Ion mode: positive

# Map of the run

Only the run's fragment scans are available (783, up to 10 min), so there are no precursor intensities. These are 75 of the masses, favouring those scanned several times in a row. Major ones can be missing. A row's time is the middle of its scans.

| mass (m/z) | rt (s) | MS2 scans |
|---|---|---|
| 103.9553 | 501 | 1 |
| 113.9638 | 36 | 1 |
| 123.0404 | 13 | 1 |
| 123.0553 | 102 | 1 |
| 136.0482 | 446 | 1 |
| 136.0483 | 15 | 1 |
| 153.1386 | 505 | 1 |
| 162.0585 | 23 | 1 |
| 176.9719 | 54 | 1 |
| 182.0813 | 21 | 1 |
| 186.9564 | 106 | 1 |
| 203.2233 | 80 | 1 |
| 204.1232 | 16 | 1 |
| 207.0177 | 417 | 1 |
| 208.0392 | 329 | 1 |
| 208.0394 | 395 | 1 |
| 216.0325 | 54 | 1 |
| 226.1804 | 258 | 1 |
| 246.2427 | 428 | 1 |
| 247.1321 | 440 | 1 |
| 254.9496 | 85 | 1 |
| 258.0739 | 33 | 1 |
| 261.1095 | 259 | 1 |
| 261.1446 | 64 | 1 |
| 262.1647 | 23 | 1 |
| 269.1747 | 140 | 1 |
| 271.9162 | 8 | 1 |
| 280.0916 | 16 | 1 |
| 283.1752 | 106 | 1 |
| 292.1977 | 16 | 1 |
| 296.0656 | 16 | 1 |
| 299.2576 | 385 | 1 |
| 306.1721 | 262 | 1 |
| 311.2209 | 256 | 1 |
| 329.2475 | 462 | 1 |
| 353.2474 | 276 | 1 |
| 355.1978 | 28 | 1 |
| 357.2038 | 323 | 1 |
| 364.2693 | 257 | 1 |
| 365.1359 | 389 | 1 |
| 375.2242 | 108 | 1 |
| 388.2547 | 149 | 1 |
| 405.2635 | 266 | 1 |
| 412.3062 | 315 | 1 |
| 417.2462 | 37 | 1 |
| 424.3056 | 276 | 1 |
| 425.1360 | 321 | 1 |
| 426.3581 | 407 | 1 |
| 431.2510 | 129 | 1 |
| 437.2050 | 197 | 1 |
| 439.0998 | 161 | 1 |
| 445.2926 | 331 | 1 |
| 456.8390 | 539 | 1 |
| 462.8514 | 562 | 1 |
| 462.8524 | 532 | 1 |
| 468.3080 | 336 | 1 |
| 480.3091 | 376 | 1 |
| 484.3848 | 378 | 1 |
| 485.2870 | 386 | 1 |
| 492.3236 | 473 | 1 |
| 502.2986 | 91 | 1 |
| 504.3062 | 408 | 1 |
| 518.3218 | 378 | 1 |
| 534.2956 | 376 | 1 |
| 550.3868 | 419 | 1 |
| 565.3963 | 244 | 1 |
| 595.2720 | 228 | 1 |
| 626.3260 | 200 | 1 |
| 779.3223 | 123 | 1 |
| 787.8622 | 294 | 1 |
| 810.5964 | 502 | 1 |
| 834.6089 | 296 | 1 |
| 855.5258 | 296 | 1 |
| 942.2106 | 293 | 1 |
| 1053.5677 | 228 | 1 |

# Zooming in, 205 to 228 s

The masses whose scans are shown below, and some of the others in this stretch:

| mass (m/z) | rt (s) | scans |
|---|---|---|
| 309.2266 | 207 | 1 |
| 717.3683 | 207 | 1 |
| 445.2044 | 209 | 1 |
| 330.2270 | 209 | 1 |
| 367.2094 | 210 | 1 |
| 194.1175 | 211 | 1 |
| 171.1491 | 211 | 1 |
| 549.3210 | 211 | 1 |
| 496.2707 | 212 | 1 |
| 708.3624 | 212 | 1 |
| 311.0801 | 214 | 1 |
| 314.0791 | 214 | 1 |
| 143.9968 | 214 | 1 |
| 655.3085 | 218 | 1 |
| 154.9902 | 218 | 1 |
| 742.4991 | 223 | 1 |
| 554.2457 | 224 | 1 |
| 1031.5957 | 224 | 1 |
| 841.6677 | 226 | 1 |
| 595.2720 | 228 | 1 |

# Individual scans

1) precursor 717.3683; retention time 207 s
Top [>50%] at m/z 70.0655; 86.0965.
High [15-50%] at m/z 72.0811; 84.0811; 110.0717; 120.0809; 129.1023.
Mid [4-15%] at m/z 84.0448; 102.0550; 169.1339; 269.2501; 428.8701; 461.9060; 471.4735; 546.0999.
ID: Fragments with one fitting formula: 129.1023 C6H13N2O+, 120.0809 C8H10N+, 102.0550 C4H8NO2+, 86.0965 C5H12N+, 84.0811 C5H10N+, 84.0448 C4H6NO+, 72.0811 C4H10N+, 70.0655 C4H8N+. Often a marker: 120.0809 (phenylalanine immonium), 86.0965 (leucine or isoleucine immonium), 84.0811 (lysine or pipecolate immonium); isomers are possible.

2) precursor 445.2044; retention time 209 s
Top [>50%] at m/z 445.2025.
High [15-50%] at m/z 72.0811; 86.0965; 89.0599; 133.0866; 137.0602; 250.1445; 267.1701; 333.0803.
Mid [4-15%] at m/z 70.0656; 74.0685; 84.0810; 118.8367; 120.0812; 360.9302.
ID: Fragments with one fitting formula: 133.0866 C6H13O3+, 120.0812 C8H10N+, 89.0599 C4H9O2+, 86.0965 C5H12N+, 84.0810 C5H10N+, 72.0811 C4H10N+, 70.0656 C4H8N+. Often a marker: 133.0866 (polyethylene glycol unit), 89.0599 (polyethylene glycol unit), 86.0965 (leucine or isoleucine immonium); isomers are possible.

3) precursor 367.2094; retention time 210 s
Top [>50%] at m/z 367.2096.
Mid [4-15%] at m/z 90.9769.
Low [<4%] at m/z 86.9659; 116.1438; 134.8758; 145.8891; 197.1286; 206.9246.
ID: Ion formula C18H32NaO6+; adduct and structure open. Another ion of the same compound would help confirm this.

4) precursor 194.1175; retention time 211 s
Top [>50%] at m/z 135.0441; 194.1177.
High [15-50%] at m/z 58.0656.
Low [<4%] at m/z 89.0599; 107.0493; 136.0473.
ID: [M]+ of C11H16NO2; best candidate, uncertain: (4-carboxyphenyl)methyl-trimethylazanium, C[N+](C)(C)Cc1ccc(C(=O)O)cc1. Confidence 0.58.
Peak assignments:
  58.0656 C3H8N+
  107.0493 C7H7O+ (loss of C4H9NO)
  135.0441 C8H7O2+ (loss of C3H9N)
  194.1177 C11H16NO2+ precursor
Structure candidates for C11H16NO2 [M]+, most likely first:
  0.58 (4-carboxyphenyl)methyl-trimethylazanium, C[N+](C)(C)Cc1ccc(C(=O)O)cc1
  0.06 (3-carboxyphenyl)methyl-trimethylazanium, C[N+](C)(C)Cc1cccc(C(=O)O)c1
  0.36 none of these

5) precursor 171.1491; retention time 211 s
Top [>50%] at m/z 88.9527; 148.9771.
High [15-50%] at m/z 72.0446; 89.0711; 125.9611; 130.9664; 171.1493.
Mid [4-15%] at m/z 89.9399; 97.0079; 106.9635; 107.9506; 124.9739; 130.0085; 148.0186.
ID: Ion formula probably C9H19N2O+. Some main peaks are unassigned, so the spectrum may be mixed.

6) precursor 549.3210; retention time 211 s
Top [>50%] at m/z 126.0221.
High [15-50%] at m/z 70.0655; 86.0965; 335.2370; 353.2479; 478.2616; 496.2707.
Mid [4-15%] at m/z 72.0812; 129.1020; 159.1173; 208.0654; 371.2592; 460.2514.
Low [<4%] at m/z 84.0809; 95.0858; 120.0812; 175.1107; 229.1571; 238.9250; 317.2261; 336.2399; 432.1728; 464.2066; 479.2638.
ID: Ion C26H49N2O8S+, likely [M+NH4]+ of C26H45NO8S; structure open. This scan alone may not settle the call. Confidence 0.74.
Peak assignments:
  70.0655 C4H8N+
  72.0812 C4H10N+
  86.0965 C5H12N+
  126.0221 C2H8NO3S+
  129.1020 C6H13N2O+
  159.1173 C12H15+
  371.2592 C24H35O3+
  460.2514 C26H38NO4S+
  478.2616 C26H40NO5S+
Structure candidates for C26H45NO8S [M+NH4]+, most likely first:
  0.11 CC(CC(O)C(=O)NCCS(=O)(=O)O)C1CC(O)C2C3C(O)CC4CC(O)CCC4(C)C3CCC12C
  0.06 CC(CC(O)C(=O)NCCS(=O)(=O)O)C1CCC2C3C(O)C(O)C4CC(O)CCC4(C)C3CCC12C (in silico)
  0.83 none of these

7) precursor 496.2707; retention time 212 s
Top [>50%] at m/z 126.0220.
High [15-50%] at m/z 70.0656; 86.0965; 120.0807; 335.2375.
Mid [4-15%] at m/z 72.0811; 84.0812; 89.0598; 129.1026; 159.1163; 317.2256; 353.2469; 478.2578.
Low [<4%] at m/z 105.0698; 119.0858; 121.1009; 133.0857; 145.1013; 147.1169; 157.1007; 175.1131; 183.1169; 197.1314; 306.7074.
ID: Ion C26H42NO6S+, likely [M+H]+ of C26H41NO6S; structure open. Confidence 0.83. Class: Steroids and steroid derivatives.
Peak assignments:
  70.0656 C4H8N+
  72.0811 C4H10N+
  84.0812 C5H10N+
  86.0965 C5H12N+
  120.0807 C8H10N+
  126.0220 C2H8NO3S+
  159.1163 C12H15+
  317.2256 C24H29+
  335.2375 C24H31O+
  353.2469 C24H33O2+

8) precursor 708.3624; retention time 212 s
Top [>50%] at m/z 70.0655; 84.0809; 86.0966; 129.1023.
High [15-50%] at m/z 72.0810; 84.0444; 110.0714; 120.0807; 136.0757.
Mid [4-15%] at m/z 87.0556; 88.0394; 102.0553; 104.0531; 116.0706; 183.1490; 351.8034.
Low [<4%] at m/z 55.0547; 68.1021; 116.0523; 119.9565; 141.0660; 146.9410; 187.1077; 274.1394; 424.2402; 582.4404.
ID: Ion formula probably C33H51N6O11+. What was isolated is the M+1 isotope of that ion. Confidence 0.72.

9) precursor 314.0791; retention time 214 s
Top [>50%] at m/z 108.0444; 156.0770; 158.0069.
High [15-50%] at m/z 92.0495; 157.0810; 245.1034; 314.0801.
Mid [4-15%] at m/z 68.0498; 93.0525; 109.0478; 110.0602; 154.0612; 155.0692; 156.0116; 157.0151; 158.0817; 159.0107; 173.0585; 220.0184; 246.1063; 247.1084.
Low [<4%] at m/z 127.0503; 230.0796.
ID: Fragments with one fitting formula: 158.0817 C7H12NO3+, 156.0770 C6H10N3O2+, 108.0444 C6H6NO+, 92.0495 C6H6N+.

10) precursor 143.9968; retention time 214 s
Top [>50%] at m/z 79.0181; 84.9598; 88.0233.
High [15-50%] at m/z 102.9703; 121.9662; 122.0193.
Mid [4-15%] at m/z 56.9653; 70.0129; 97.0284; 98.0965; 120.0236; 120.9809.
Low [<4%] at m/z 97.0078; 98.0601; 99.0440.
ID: Reads as inorganic or metal-containing ion. This scan alone may not settle the call. Confidence 0.78.

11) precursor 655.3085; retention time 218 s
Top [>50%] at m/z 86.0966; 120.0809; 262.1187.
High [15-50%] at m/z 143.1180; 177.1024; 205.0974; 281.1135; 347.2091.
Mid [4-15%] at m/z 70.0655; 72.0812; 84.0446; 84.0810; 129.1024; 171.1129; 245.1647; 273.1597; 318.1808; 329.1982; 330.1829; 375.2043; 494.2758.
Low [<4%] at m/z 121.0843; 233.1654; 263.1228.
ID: Tentatively CC(C)CC(NC(=O)CNC(=O)C(Cc1ccccc1)NC(=O)CN)C(=O)NC(Cc1ccccc1)C(=O)NC(CC(=O)O)C(=O)O or a related isomer (C32H42N6O9, [M+H]+). Confidence 0.52. Class: Polypeptides.
Peak assignments:
  70.0655 C4H8N+
  72.0812 C4H10N+
  84.0446 C4H6NO+
  84.0810 C5H10N+
  86.0966 C5H12N+
  120.0809 C8H10N+
  129.1024 C6H13N2O+
  143.1180 C7H15N2O+
  171.1129 C8H15N2O2+
  177.1024 C10H13N2O+
  205.0974 C11H13N2O2+
  245.1647 C15H21N2O+
  262.1187 C13H16N3O3+
  273.1597 C16H21N2O2+
  318.1808 C17H24N3O3+
  329.1982 C18H25N4O2+
  347.2091 C18H27N4O3+
Structure candidates for C32H42N6O9 [M+H]+, most likely first:
  0.35 CC(C)CC(NC(=O)CNC(=O)C(Cc1ccccc1)NC(=O)CN)C(=O)NC(Cc1ccccc1)C(=O)NC(CC(=O)O)C(=O)O
  0.03 CCC(C)C(NC(=O)CNC(=O)C(Cc1ccccc1)NC(=O)CN)C(=O)NC(Cc1ccccc1)C(=O)NC(CC(=O)O)C(=O)O (in silico)
  0.62 none of these

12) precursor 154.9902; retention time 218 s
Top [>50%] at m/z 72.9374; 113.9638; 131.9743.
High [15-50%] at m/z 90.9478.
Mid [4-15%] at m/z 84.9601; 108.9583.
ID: Reads as inorganic or metal-containing ion. Confidence 0.80.

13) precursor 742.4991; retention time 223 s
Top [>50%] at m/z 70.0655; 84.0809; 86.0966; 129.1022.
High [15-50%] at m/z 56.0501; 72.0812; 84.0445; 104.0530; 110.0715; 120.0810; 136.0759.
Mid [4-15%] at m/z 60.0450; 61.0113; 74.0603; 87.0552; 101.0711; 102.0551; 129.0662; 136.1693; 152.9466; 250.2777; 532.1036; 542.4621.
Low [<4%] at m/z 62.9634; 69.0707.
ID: Fragments with one fitting formula: 136.0759 C8H10NO+, 129.0662 C5H9N2O2+, 120.0810 C8H10N+, 110.0715 C5H8N3+, 102.0551 C4H8NO2+, 101.0711 C4H9N2O+, 86.0966 C5H12N+, 84.0809 C5H10N+, 84.0445 C4H6NO+, 74.0603 C3H8NO+, 72.0812 C4H10N+, 70.0655 C4H8N+, 60.0450 C2H6NO+, 56.0501 C3H6N+. Often a marker: 136.0759 (tyrosine immonium), 120.0810 (phenylalanine immonium), 110.0715 (histidine immonium); isomers are possible.

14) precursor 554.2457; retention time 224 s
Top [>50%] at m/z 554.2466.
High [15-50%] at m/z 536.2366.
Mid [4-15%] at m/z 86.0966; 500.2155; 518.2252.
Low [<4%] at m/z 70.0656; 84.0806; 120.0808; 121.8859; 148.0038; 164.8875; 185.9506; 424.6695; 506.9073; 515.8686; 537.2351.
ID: Ranked ion formulas (unconfirmed): C23H40NO14+ 0.69; C34H37NO4P+ 0.11. Top candidate: [M+H]+ of C23H39NO14. Under C23H40NO14+: fragment formulas: 536.2366 C23H38NO13+, 518.2252 C23H36NO12+, 500.2155 C23H34NO11+, 120.0808 C8H10N+, 86.0966 C5H12N+, 84.0806 C5H10N+, 70.0656 C4H8N+. Precursor loses H2O to 536.2366, 2 H2O to 518.2252, 3 H2O to 500.2155.

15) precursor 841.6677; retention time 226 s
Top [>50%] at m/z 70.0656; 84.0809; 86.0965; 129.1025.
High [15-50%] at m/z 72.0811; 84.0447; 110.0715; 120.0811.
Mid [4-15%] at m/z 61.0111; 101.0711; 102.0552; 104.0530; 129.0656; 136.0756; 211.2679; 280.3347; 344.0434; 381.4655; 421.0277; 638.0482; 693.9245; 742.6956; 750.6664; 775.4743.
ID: Fragments with one fitting formula: 129.1025 C6H13N2O+, 129.0656 C5H9N2O2+, 120.0811 C8H10N+, 110.0715 C5H8N3+, 102.0552 C4H8NO2+, 101.0711 C4H9N2O+, 86.0965 C5H12N+, 84.0809 C5H10N+, 84.0447 C4H6NO+, 72.0811 C4H10N+, 70.0656 C4H8N+. Often a marker: 120.0811 (phenylalanine immonium), 110.0715 (histidine immonium), 86.0965 (leucine or isoleucine immonium); isomers are possible.

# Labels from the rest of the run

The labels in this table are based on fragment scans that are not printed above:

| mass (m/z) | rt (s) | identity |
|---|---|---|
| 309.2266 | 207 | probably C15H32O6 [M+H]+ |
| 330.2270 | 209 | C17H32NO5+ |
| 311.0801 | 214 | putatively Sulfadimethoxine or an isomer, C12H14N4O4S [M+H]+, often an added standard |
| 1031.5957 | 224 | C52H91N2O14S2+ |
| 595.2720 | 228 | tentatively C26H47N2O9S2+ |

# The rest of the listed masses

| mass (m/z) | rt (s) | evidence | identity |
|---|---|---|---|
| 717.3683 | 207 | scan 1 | unknown |
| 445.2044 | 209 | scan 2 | unknown |
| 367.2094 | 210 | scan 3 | probably C18H32NaO6+ |
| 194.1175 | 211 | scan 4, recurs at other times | tentatively (4-carboxyphenyl)methyl-trimethylazanium, C11H16NO2 [M]+, usually a lab contaminant (perhaps background, or a peak's tail) |
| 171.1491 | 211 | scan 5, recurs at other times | tentatively C9H19N2O+ (the spectrum may be mixed) (perhaps background, or a peak's tail) |
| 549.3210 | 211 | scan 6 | probably C26H45NO8S [M+NH4]+ |
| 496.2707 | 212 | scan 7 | probably C26H41NO6S [M+H]+ |
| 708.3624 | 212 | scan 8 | perhaps an isotope peak of C33H51N6O11+ |
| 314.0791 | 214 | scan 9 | unknown |
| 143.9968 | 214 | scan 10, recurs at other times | probably an inorganic or metal-containing ion (perhaps background, or a peak's tail) |
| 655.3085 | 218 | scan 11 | tentatively CC(C)CC(NC(=O)CNC(=O)C(Cc1ccccc1)NC(=O)CN)C(=O)NC(Cc1ccccc1)C(=O)NC(CC(=O)O)C(=O)O or an isomer, C32H42N6O9 [M+H]+ |
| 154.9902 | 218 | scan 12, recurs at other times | probably an inorganic or metal-containing ion (perhaps background, or a peak's tail) |
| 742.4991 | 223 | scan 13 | unknown |
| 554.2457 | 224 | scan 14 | unknown |
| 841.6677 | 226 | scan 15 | unknown |